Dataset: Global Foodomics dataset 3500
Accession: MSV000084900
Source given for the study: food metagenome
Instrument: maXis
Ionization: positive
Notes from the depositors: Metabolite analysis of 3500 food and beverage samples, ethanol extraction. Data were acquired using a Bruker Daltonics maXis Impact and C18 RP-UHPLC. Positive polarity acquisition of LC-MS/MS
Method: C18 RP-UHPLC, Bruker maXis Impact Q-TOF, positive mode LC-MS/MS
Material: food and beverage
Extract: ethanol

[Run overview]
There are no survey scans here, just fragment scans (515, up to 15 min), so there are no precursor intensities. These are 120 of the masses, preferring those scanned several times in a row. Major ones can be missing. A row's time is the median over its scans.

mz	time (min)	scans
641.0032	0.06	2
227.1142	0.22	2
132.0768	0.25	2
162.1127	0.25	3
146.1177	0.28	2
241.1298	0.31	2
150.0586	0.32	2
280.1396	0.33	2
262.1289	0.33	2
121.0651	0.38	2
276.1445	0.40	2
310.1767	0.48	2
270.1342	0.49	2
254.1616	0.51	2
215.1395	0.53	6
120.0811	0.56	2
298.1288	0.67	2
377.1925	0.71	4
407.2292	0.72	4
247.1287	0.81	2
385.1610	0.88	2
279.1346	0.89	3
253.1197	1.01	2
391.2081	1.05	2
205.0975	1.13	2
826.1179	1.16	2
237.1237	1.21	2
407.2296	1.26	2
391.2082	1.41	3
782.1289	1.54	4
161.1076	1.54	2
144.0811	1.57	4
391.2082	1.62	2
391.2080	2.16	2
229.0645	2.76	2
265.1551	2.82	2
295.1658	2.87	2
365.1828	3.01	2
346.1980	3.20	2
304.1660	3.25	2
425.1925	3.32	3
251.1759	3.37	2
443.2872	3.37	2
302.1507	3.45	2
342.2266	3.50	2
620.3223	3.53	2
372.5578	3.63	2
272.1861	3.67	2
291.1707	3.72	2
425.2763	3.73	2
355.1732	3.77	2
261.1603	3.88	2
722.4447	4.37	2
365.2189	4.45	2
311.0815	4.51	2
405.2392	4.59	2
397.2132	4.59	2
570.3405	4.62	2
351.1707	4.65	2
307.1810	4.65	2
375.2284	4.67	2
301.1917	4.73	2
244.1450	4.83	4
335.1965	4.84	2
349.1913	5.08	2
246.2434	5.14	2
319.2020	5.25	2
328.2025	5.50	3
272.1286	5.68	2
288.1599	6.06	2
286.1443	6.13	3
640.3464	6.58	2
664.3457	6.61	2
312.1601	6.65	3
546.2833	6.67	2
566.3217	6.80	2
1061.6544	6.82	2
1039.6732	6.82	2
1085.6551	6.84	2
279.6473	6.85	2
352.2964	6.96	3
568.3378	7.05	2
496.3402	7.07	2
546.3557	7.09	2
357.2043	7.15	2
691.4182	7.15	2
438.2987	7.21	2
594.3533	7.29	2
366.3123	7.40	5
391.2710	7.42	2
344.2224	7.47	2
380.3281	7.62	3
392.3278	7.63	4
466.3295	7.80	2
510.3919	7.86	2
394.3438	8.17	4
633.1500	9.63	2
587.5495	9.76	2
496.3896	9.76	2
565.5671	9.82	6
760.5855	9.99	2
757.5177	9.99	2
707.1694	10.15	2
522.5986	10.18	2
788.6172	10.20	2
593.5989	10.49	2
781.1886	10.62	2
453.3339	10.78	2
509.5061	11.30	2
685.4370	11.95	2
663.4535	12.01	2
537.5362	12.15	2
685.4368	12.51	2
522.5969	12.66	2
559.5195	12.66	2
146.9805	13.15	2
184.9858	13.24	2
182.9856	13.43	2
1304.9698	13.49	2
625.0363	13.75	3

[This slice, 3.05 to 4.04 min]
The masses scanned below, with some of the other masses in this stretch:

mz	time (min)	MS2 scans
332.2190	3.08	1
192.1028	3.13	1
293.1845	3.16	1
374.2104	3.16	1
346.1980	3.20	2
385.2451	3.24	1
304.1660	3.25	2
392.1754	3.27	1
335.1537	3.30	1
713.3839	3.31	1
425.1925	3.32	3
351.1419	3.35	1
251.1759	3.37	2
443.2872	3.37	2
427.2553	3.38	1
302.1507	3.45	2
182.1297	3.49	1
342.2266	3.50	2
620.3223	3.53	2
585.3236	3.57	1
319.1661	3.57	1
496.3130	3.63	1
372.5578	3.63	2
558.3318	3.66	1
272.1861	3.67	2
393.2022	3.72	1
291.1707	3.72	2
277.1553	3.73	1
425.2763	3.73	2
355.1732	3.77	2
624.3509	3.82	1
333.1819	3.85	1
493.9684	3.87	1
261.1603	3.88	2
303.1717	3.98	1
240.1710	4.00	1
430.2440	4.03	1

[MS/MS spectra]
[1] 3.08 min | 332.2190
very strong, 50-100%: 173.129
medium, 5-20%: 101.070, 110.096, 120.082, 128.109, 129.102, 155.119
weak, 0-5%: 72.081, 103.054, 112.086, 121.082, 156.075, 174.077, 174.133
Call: C15H30N3O5+; most likely C15H29N3O5 as [M+H]+. No structure assigned. Likely class: Carboxylic acids and derivatives.
Peak assignments: m/z 72.081 C4H10N+; m/z 120.082 C8H10N+; m/z 129.102 C6H13N2O+; m/z 155.119 C8H15N2O+ (C7H15NO4 lost); m/z 173.129 C8H17N2O2+ (C7H13NO3 lost)

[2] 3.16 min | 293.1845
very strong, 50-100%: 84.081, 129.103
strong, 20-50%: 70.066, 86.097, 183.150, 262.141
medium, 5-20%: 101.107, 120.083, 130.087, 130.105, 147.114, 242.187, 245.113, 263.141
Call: Fragments with one fitting formula: 147.114 C6H15N2O2+, 130.087 C6H12NO2+, 129.103 C6H13N2O+, 86.097 C5H12N+, 84.081 C5H10N+, 70.066 C4H8N+. Commonly read as 86.097 (leucine or isoleucine immonium), 84.081 (lysine or pipecolate immonium), 70.066 (proline immonium), though other structures fit. No confident formula. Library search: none.

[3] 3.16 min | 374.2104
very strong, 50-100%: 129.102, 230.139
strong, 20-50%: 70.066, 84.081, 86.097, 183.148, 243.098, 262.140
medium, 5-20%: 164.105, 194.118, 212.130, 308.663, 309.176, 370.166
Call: Fragments with one fitting formula: 86.097 C5H12N+, 84.081 C5H10N+. Commonly read as 86.097 (leucine or isoleucine immonium), 84.081 (lysine or pipecolate immonium), though other structures fit. No confident formula. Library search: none.

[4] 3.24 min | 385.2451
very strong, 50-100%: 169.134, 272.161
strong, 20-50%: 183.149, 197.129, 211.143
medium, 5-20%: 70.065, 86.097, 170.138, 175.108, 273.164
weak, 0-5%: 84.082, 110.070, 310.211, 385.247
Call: C18H33N4O5+; most likely C18H32N4O5 as [M+H]+. No structure assigned. Likely class: Polypeptides.
Possible structures for C18H32N4O5 [M+H]+ (probability): CCC(C)C(N)C(=O)N1CCCC1C(=O)NC(C(=O)NCC(=O)O)C(C)C (in silico): 0.07; CC(C)CC(N)C(=O)N1CCCC1C(=O)NC(C(=O)NCC(=O)O)C(C)C (in silico): 0.04; something else: 0.89
Peak assignments: m/z 70.065 C4H8N+; m/z 86.097 C5H12N+; m/z 169.134 C9H17N2O+; m/z 175.108 C7H15N2O3+; m/z 183.149 C10H19N2O+; m/z 197.129 C10H17N2O2+ (C8H16N2O3 lost); m/z 272.161 C12H22N3O4+ (C6H11NO lost); m/z 385.247 C18H33N4O5+ precursor

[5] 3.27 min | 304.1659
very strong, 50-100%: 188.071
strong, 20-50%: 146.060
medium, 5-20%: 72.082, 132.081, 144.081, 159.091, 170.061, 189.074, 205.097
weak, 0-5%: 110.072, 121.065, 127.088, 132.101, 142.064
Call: Tentatively Val-trp, CC(C)C(N)C(=O)NC(Cc1c[nH]c2ccccc12)C(=O)O or a related isomer (C16H21N3O3, [M+H]+). Likely class: Carboxylic acids and derivatives.
Peak assignments: m/z 132.081 C9H10N+ (C7H12N2O3 lost); m/z 144.081 C10H10N+ (C6H12N2O3 lost); m/z 146.060 C9H8NO+ (C7H14N2O2 lost); m/z 170.061 C11H8NO+ (C5H14N2O2 lost); m/z 188.071 C11H10NO2+ (C5H12N2O lost); m/z 205.097 C11H13N2O2+ (C5H9NO lost)

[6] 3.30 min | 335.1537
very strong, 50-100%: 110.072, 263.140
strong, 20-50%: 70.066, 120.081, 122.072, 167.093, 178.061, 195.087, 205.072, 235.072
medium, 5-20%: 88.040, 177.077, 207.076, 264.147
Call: Fragments with one fitting formula: 167.093 C7H11N4O+, 122.072 C6H8N3+, 120.081 C8H10N+, 88.040 C3H6NO2+. Commonly read as 120.081 (phenylalanine immonium), though other structures fit. No confident formula. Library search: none.

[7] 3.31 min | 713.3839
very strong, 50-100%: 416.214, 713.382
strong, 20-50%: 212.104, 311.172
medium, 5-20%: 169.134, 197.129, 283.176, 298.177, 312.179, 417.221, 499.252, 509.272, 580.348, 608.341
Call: C31H53N8O11+; most likely C31H52N8O11 as [M+H]+. No structure assigned. Likely class: Peptidomimetics.
Possible structures for C31H52N8O11 [M+H]+ (probability): CC(C)C(N)C(=O)N1CCCC1C(=O)NC(C(=O)N1CCCC1C(=O)NC(CC(N)=O)C(=O)NC(C(=O)NC(CO)C(=O)O)C(C)C)C(C)O (in silico): 0.15; something else: 0.85
Peak assignments: m/z 169.134 C9H17N2O+; m/z 197.129 C10H17N2O2+; m/z 212.104 C9H14N3O3+; m/z 283.176 C12H27O7+; m/z 298.177 C14H24N3O4+; m/z 311.172 C14H23N4O4+; m/z 312.179 C12H22N7O3+; m/z 499.252 C21H35N6O8+; m/z 580.348 C27H46N7O7+ (C4H7NO4 lost); m/z 608.341 C28H46N7O8+ (C3H7NO3 lost)

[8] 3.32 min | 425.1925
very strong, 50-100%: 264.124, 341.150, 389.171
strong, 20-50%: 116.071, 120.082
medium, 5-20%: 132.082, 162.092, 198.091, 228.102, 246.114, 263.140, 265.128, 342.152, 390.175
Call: C20H29N2O8+; most likely C20H28N2O8 as [M+H]+. No structure assigned. Likely class: Carboxylic acids and derivatives.
Possible structures for C20H28N2O8 [M+H]+ (probability): O=C(CNC(Cc1ccccc1)C(=O)N1CCCC1C(=O)O)C(O)C(O)C(O)CO (in silico): 0.13; O=C(O)C1CCCN1C(=O)C(Cc1ccccc1)NCC1(O)OC(CO)C(O)C1O (in silico): 0.04; something else: 0.83
Peak assignments: m/z 116.071 C5H10NO2+; m/z 120.082 C8H10N+; m/z 132.082 C9H10N+; m/z 162.092 C10H12NO+; m/z 198.091 C13H12NO+; m/z 228.102 C14H14NO2+ (C6H15NO6 lost); m/z 246.114 C14H16NO3+ (C6H13NO5 lost); m/z 263.140 C14H19N2O3+ (C6H10O5 lost); m/z 264.124 C14H18NO4+ (C6H11NO4 lost); m/z 341.150 C19H21N2O4+; m/z 389.171 C20H25N2O6+ (2 H2O lost)

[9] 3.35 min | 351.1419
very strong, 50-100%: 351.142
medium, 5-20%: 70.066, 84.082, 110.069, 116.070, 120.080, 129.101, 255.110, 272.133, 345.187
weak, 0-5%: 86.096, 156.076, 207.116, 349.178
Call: Fragments with one fitting formula: 116.070 C5H10NO2+, 86.096 C5H12N+, 70.066 C4H8N+. Commonly read as 86.096 (leucine or isoleucine immonium), 70.066 (proline immonium), though other structures fit. No confident formula. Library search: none.

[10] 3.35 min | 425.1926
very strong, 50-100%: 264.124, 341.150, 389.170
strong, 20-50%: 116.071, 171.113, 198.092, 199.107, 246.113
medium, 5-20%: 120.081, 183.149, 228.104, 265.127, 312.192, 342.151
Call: C20H29N2O8+; most likely C20H28N2O8 as [M+H]+. No structure assigned. Likely class: Carboxylic acids and derivatives.
Possible structures for C20H28N2O8 [M+H]+ (probability): O=C(CNC(Cc1ccccc1)C(=O)N1CCCC1C(=O)O)C(O)C(O)C(O)CO (in silico): 0.19; O=C(O)C1CCCN1C(=O)C(Cc1ccccc1)NCC1(O)OC(CO)C(O)C1O (in silico): 0.04; something else: 0.77
Peak assignments: m/z 116.071 C5H10NO2+; m/z 120.081 C8H10N+; m/z 171.113 C8H15N2O2+; m/z 183.149 C10H19N2O+; m/z 198.092 C13H12NO+; m/z 199.107 C9H15N2O3+; m/z 246.113 C14H16NO3+ (C6H13NO5 lost); m/z 264.124 C14H18NO4+ (C6H11NO4 lost); m/z 341.150 C19H21N2O4+; m/z 389.170 C20H25N2O6+ (2 H2O lost)

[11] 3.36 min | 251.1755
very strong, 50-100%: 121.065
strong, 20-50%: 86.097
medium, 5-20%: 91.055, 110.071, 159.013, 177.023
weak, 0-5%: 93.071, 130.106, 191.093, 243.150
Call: C14H23N2O2+; most likely C14H22N2O2 as [M+H]+. No structure assigned.
Peak assignments: m/z 86.097 C5H12N+ (C9H11NO2 lost); m/z 91.055 C7H7+ (C7H16N2O2 lost); m/z 121.065 C8H9O+ (C6H14N2O lost)

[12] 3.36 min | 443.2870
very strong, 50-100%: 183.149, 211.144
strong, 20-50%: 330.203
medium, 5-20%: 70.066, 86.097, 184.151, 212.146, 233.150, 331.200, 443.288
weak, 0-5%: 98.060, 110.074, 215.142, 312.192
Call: C21H39N4O6+; most likely C21H38N4O6 as [M+H]+. No structure assigned. Likely class: Polypeptides.
Possible structures for C21H38N4O6 [M+H]+ (probability): CCC(C)C(N)C(=O)N1CCCC1C(=O)NC(C(=O)NC(C(=O)O)C(C)O)C(C)CC (in silico): 0.06; CCC(C)C(N)C(=O)N1CCCC1C(=O)NC(CC(C)C)C(=O)NC(C(=O)O)C(C)O (in silico): 0.04; something else: 0.90
Peak assignments: m/z 70.066 C4H8N+; m/z 86.097 C5H12N+; m/z 98.060 C5H8NO+; m/z 183.149 C10H19N2O+; m/z 211.144 C11H19N2O2+; m/z 233.150 C10H21N2O4+; m/z 330.203 C15H28N3O5+ (C6H11NO lost); m/z 443.288 C21H39N4O6+ precursor

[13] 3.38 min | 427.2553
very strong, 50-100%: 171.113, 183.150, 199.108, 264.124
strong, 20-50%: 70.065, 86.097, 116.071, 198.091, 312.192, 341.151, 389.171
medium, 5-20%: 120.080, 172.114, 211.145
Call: C20H35N4O6+; most likely C20H34N4O6 as [M+H]+. No structure assigned. Likely class: Polypeptides.
Possible structures for C20H34N4O6 [M+H]+ (probability): CCC(C)C(NC(=O)C1CCCN1C(=O)C(N)C(C)O)C(=O)N1CCCC1C(=O)O (in silico): 0.07; CC(C)CC(NC(=O)C1CCCN1C(=O)C(N)C(C)O)C(=O)N1CCCC1C(=O)O (in silico): 0.06; something else: 0.87
Peak assignments: m/z 70.065 C4H8N+; m/z 86.097 C5H12N+; m/z 116.071 C5H10NO2+; m/z 171.113 C8H15N2O2+; m/z 183.150 C10H19N2O+; m/z 199.108 C9H15N2O3+; m/z 211.145 C11H19N2O2+; m/z 264.124 C14H18NO4+ (C6H17N3O2 lost); m/z 312.192 C15H26N3O4+ (C5H9NO2 lost)

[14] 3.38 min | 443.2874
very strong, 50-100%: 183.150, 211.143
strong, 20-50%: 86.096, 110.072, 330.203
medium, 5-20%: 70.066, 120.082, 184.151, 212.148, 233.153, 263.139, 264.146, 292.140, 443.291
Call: C21H39N4O6+; most likely C21H38N4O6 as [M+H]+. No structure assigned. Likely class: Polypeptides.
Possible structures for C21H38N4O6 [M+H]+ (probability): CCC(C)C(N)C(=O)N1CCCC1C(=O)NC(C(=O)NC(C(=O)O)C(C)O)C(C)CC (in silico): 0.06; CCC(C)C(N)C(=O)N1CCCC1C(=O)NC(CC(C)C)C(=O)NC(C(=O)O)C(C)O (in silico): 0.04; something else: 0.90
Peak assignments: m/z 70.066 C4H8N+; m/z 86.096 C5H12N+; m/z 110.072 C5H8N3+; m/z 120.082 C8H10N+; m/z 183.150 C10H19N2O+; m/z 233.153 C13H19N3O+•; m/z 264.146 C11H22NO6+ (C10H17N3 lost); m/z 330.203 C15H28N3O5+ (C6H11NO lost); m/z 443.291 C21H39N4O6+ precursor

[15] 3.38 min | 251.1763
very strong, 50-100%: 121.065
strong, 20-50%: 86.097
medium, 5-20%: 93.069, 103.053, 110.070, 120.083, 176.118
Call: C14H23N2O2+; most likely C14H22N2O2 as [M+H]+. No structure assigned.
Peak assignments: m/z 86.097 C5H12N+ (C9H11NO2 lost); m/z 121.065 C8H9O+ (C6H14N2O lost)

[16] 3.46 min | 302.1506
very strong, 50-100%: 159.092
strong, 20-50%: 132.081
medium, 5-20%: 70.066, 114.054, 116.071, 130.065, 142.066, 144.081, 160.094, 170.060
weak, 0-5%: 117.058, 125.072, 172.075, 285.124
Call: C16H19N3O3, [M+H]+: trp-pro or an isomer (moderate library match). NC(Cc1c[nH]c2ccccc12)C(=O)N1CCCC1C(=O)O. Compound class: Organic acids and derivatives / Carboxylic acids and derivatives.
Peak assignments: m/z 132.081 C9H10N+ (C7H10N2O3 lost); m/z 144.081 C10H10N+ (C6H10N2O3 lost); m/z 159.092 C10H11N2+ (C6H9NO3 lost); m/z 170.060 C11H8NO+ (C5H12N2O2 lost); m/z 285.124 C16H17N2O3+ (NH3 lost)

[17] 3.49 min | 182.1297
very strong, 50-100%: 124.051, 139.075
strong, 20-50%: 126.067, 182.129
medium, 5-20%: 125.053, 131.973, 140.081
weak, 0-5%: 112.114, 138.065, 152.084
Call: C9H16N3O+; most likely C9H15N3O as [M+H]+. No structure assigned.
Peak assignments: m/z 124.051 C5H6N3O+ (C4H10 lost); m/z 126.067 C5H8N3O+ (C4H8 lost); m/z 139.075 C6H9N3O+•; m/z 182.129 C9H16N3O+ precursor

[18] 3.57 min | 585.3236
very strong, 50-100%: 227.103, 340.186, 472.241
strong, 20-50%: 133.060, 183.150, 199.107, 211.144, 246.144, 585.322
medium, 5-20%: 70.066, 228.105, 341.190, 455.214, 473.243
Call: C26H45N6O9+; most likely C26H44N6O9 as [M+H]+. No structure assigned.
Possible structures for C26H44N6O9 [M+H]+ (probability): CCC(C)C(N)C(=O)N1CCCC1C(=O)NC(CCC(=O)O)C(=O)NC(C(=O)NC(CC(N)=O)C(=O)O)C(C)CC (in silico): 0.11; CCC(C)C(N)C(=O)N1CCCC1C(=O)NC(CCC(=O)O)C(=O)NC(CC(C)C)C(=O)NC(CC(N)=O)C(=O)O (in silico): 0.04; something else: 0.85
Peak assignments: m/z 70.066 C4H8N+; m/z 133.060 C4H9N2O3+; m/z 183.150 C10H19N2O+; m/z 199.107 C9H15N2O3+; m/z 211.144 C11H19N2O2+; m/z 227.103 C10H15N2O4+; m/z 455.214 C20H31N4O8+ (C6H14N2O lost); m/z 472.241 C20H34N5O8+ (C6H11NO lost); m/z 585.322 C26H45N6O9+ precursor

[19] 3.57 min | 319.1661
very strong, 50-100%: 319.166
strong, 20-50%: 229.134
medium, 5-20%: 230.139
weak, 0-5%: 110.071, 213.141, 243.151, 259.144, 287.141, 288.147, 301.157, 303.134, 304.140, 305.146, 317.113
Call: C17H23N2O4+; most likely C17H22N2O4 as [M+H]+. No structure assigned.
Peak assignments: m/z 229.134 C14H17N2O+ (C3H6O3 lost); m/z 259.144 C15H19N2O2+ (C2H4O2 lost); m/z 303.134 C16H19N2O4+ (CH4 lost); m/z 319.166 C17H23N2O4+ precursor

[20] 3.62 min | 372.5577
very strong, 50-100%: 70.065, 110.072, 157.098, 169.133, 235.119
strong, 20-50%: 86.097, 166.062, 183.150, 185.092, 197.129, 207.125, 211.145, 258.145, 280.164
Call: Fragments with one fitting formula: 157.098 C7H13N2O2+, 110.072 C5H8N3+, 86.097 C5H12N+, 70.065 C4H8N+. Commonly read as 110.072 (histidine immonium), 86.097 (leucine or isoleucine immonium), 70.065 (proline immonium), though other structures fit. No confident formula. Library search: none.

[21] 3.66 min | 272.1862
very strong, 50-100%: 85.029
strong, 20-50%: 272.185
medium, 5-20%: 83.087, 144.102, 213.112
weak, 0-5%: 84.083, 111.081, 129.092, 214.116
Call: CAR 7:1, C14H25NO4, [M+H]+; acylcarnitine by its class-specific fragments.
Peak assignments: m/z 83.087 C6H11+ (C8H15NO4 lost); m/z 85.029 C4H5O2+ (C10H21NO2 lost); m/z 129.092 C7H13O2+ (C7H13NO2 lost); m/z 144.102 C7H14NO2+ (C7H12O2 lost); m/z 213.112 C11H17O4+ (C3H9N lost)

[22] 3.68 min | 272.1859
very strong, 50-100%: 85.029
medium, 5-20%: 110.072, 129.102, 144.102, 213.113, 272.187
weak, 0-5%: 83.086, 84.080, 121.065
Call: [M+H]+ of CAR 7:1, C14H25NO4 (rule-based lipid annotation). The chain is known only by its carbons and double bonds.
Peak assignments: m/z 83.086 C6H11+ (C8H15NO4 lost); m/z 85.029 C4H5O2+ (C10H21NO2 lost); m/z 144.102 C7H14NO2+ (C7H12O2 lost); m/z 213.113 C11H17O4+ (C3H9N lost); m/z 272.187 C14H26NO4+ precursor

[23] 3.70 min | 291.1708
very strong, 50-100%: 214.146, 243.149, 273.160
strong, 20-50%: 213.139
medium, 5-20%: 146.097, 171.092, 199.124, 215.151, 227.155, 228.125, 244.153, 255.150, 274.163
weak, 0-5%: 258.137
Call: C16H23N2O3+; most likely C16H22N2O3 as [M+H]+. No structure assigned.
Peak assignments: m/z 146.097 C10H12N+ (C6H11NO3 lost); m/z 171.092 C11H11N2+ (C5H12O3 lost); m/z 199.124 C13H15N2+ (C3H8O3 lost); m/z 213.139 C14H17N2+ (C2H6O3 lost); m/z 214.146 C14H18N2+•; m/z 227.155 C15H19N2+ (CH2O2 + H2O lost); m/z 243.149 C15H19N2O+ (CH4O2 lost); m/z 255.150 C16H19N2O+ (2 H2O lost); m/z 273.160 C16H21N2O2+ (H2O lost)

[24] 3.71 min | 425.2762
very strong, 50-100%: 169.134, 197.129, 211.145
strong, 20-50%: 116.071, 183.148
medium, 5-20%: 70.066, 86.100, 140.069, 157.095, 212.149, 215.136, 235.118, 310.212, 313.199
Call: C21H37N4O5+; most likely C21H36N4O5 as [M+H]+. No structure assigned.
Possible structures for C21H36N4O5 [M+H]+ (probability): CC(C)CC(N)C(=O)N1CCCC1C(=O)NC(C(=O)N1CCCC1C(=O)O)C(C)C (in silico): 0.14; CCC(C)C(N)C(=O)N1CCCC1C(=O)NC(C(=O)N1CCCC1C(=O)O)C(C)C (in silico): 0.04; something else: 0.82
Peak assignments: m/z 70.066 C4H8N+; m/z 116.071 C5H10NO2+; m/z 140.069 C5H8N4O+•; m/z 169.134 C9H17N2O+; m/z 197.129 C10H17N2O2+; m/z 211.145 C11H19N2O2+; m/z 310.212 C16H28N3O3+ (C5H9NO2 lost); m/z 313.199 C15H27N3O4+•

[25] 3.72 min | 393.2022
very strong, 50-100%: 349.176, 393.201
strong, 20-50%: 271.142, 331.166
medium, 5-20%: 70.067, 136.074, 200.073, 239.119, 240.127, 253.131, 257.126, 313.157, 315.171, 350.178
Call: No confident formula. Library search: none.

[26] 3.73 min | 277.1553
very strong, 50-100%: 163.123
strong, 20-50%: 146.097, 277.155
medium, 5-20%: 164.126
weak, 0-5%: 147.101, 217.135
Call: C15H21N2O3+; most likely C15H20N2O3 as [M+H]+. No structure assigned.
Peak assignments: m/z 146.097 C10H12N+ (C5H9NO3 lost); m/z 163.123 C10H15N2+ (C5H6O3 lost); m/z 217.135 C13H17N2O+ (C2H4O2 lost); m/z 277.155 C15H21N2O3+ precursor

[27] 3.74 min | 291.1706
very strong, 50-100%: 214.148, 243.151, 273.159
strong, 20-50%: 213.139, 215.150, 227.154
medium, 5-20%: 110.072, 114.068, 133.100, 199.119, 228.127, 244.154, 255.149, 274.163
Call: Tentative composition C16H23N2O3+. This ion alone may not settle the call.
Peak assignments: m/z 213.139 C14H17N2+ (C2H6O3 lost); m/z 214.148 C14H18N2+•; m/z 227.154 C15H19N2+ (CH2O2 + H2O lost); m/z 243.151 C15H19N2O+ (CH4O2 lost); m/z 255.149 C16H19N2O+ (2 H2O lost)

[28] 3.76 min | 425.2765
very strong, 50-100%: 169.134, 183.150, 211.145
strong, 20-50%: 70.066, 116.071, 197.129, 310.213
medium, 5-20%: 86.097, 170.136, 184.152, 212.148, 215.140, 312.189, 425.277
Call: C21H37N4O5+; most likely C21H36N4O5 as [M+H]+. No structure assigned.
Possible structures for C21H36N4O5 [M+H]+ (probability): CC(C)CC(N)C(=O)N1CCCC1C(=O)NC(C(=O)N1CCCC1C(=O)O)C(C)C (in silico): 0.14; CCC(C)C(N)C(=O)N1CCCC1C(=O)NC(C(=O)N1CCCC1C(=O)O)C(C)C (in silico): 0.04; something else: 0.82
Peak assignments: m/z 70.066 C4H8N+; m/z 86.097 C5H12N+; m/z 116.071 C5H10NO2+; m/z 169.134 C9H17N2O+; m/z 183.150 C10H19N2O+; m/z 197.129 C10H17N2O2+; m/z 211.145 C11H19N2O2+; m/z 215.140 C10H19N2O3+; m/z 310.213 C16H28N3O3+ (C5H9NO2 lost); m/z 425.277 C21H37N4O5+ precursor

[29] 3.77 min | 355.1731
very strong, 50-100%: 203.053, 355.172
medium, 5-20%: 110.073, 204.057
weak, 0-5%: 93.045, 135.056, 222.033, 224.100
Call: Tentative composition C16H28NaO7+.
Possible structures for C16H28O7 [M+Na]+ (probability): CC(C)C1(OC2OC(CO)C(O)C(O)C2O)CC=C(CO)CC1: 0.16; p-Menth-1-ene-4,6-diol 4-glucoside, CC1=CCC(OC2OC(CO)C(O)C(O)C2O)(C(C)C)CC1O: 0.05; 7-Hydroxyterpineol 8-glucoside, CC(C)(OC1OC(CO)C(O)C(O)C1O)C1CC=C(CO)CC1: 0.03; something else: 0.76
Peak assignments: m/z 203.053 C6H12NaO6+ (C10H16O lost); m/z 355.172 C16H28NaO7+ precursor

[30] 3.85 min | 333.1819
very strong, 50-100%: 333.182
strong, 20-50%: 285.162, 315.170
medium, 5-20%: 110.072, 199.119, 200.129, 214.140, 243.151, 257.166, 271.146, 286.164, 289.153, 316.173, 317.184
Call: Tentative composition C18H25N2O4+.

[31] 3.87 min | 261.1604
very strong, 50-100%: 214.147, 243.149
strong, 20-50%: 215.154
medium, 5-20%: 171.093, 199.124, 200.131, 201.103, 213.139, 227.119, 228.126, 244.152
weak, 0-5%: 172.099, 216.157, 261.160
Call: C15H21N2O2+; most likely C15H20N2O2 as [M+H]+. No structure assigned.
Peak assignments: m/z 171.093 C11H11N2+ (C4H10O2 lost); m/z 199.124 C13H15N2+ (C2H6O2 lost); m/z 200.131 C13H16N2+•; m/z 201.103 C12H13N2O+ (C3H8O lost); m/z 213.139 C14H17N2+ (CH4O2 lost); m/z 214.147 C14H18N2+•; m/z 227.119 C14H15N2O+; m/z 228.126 C14H16N2O+•; m/z 243.149 C15H19N2O+ (H2O lost); m/z 261.160 C15H21N2O2+ precursor

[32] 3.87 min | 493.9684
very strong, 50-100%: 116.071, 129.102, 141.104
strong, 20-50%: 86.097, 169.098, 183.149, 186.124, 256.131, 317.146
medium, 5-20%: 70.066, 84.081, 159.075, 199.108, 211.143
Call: Fragments with one fitting formula: 169.098 C8H13N2O2+, 129.102 C6H13N2O+, 116.071 C5H10NO2+, 86.097 C5H12N+, 84.081 C5H10N+, 70.066 C4H8N+. Commonly read as 86.097 (leucine or isoleucine immonium), 84.081 (lysine or pipecolate immonium), 70.066 (proline immonium), though other structures fit. No confident formula. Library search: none.

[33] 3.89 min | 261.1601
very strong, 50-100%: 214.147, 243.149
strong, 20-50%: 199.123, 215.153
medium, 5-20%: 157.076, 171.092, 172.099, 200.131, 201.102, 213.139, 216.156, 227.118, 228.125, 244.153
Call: C15H21N2O2+; most likely C15H20N2O2 as [M+H]+. No structure assigned.
Peak assignments: m/z 157.076 C10H9N2+ (C5H12O2 lost); m/z 171.092 C11H11N2+ (C4H10O2 lost); m/z 199.123 C13H15N2+ (C2H6O2 lost); m/z 200.131 C13H16N2+•; m/z 201.102 C12H13N2O+ (C3H8O lost); m/z 213.139 C14H17N2+ (CH4O2 lost); m/z 214.147 C14H18N2+•; m/z 227.118 C14H15N2O+; m/z 228.125 C14H16N2O+•; m/z 243.149 C15H19N2O+ (H2O lost)

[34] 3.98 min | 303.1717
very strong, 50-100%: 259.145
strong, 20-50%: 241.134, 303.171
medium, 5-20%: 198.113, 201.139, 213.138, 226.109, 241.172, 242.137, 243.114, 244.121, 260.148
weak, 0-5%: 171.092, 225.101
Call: Candidate ion formulas, none certain: C17H23N2O3+ 0.68. Top candidate: [M+H]+ of C17H22N2O3. Under C17H23N2O3+: fragment formulas: 259.145 C15H19N2O2+, 243.114 C14H15N2O2+, 241.134 C15H17N2O+, 213.138 C14H17N2+, 201.139 C13H17N2+, 198.113 C10H16NO3+, 171.092 C11H11N2+. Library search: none.

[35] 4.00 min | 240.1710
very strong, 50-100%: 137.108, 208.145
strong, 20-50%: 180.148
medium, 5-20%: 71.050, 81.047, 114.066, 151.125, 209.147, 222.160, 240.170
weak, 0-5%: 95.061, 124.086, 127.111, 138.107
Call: C12H22N3O2+; most likely C12H21N3O2 as [M+H]+. No structure assigned.
Peak assignments: m/z 114.066 C4H8N3O+ (C8H14O lost); m/z 127.111 C8H15O+ (C4H7N3O lost); m/z 137.108 C8H13N2+ (C4H9NO2 lost); m/z 208.145 C11H18N3O+ (CH4O lost); m/z 222.160 C12H20N3O+ (H2O lost); m/z 240.170 C12H22N3O2+ precursor

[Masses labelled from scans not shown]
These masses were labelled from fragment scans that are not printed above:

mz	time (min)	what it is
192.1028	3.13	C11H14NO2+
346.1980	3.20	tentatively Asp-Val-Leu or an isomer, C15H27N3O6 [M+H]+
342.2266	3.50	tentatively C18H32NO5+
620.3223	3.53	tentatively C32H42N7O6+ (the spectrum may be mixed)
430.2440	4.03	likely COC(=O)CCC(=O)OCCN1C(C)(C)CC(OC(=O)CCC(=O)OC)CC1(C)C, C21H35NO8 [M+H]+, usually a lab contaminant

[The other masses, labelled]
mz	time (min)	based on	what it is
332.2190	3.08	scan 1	probably C15H29N3O5 [M+H]+
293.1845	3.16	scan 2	unknown
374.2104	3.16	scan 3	unknown
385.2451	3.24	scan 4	probably C18H32N4O5 [M+H]+
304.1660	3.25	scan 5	tentatively Val-trp or an isomer, C16H21N3O3 [M+H]+
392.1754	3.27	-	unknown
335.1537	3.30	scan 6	unknown
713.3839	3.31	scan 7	probably C31H52N8O11 [M+H]+
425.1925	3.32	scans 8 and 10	probably C20H28N2O8 [M+H]+
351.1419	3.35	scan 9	unknown
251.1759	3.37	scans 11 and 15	probably C14H22N2O2 [M+H]+
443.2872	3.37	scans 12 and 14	probably C21H38N4O6 [M+H]+
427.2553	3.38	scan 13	probably C20H34N4O6 [M+H]+
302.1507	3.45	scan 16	tentatively trp-pro or an isomer, C16H19N3O3 [M+H]+
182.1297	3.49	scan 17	probably C9H15N3O [M+H]+
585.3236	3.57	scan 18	probably C26H44N6O9 [M+H]+
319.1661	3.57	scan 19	probably C17H22N2O4 [M+H]+
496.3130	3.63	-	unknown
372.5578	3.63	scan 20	unknown
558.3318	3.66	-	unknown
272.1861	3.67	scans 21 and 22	CAR 7:1, C14H25NO4 [M+H]+
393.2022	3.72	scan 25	unknown
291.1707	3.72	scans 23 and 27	probably C16H22N2O3 [M+H]+
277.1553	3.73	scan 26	probably C15H20N2O3 [M+H]+
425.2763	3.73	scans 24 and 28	probably C21H36N4O5 [M+H]+
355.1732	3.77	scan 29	tentatively C16H28NaO7+
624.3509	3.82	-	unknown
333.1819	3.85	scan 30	tentatively C18H25N2O4+
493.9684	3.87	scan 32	unknown
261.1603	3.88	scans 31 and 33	probably C15H20N2O2 [M+H]+
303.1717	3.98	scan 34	unknown
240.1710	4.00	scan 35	probably C12H21N3O2 [M+H]+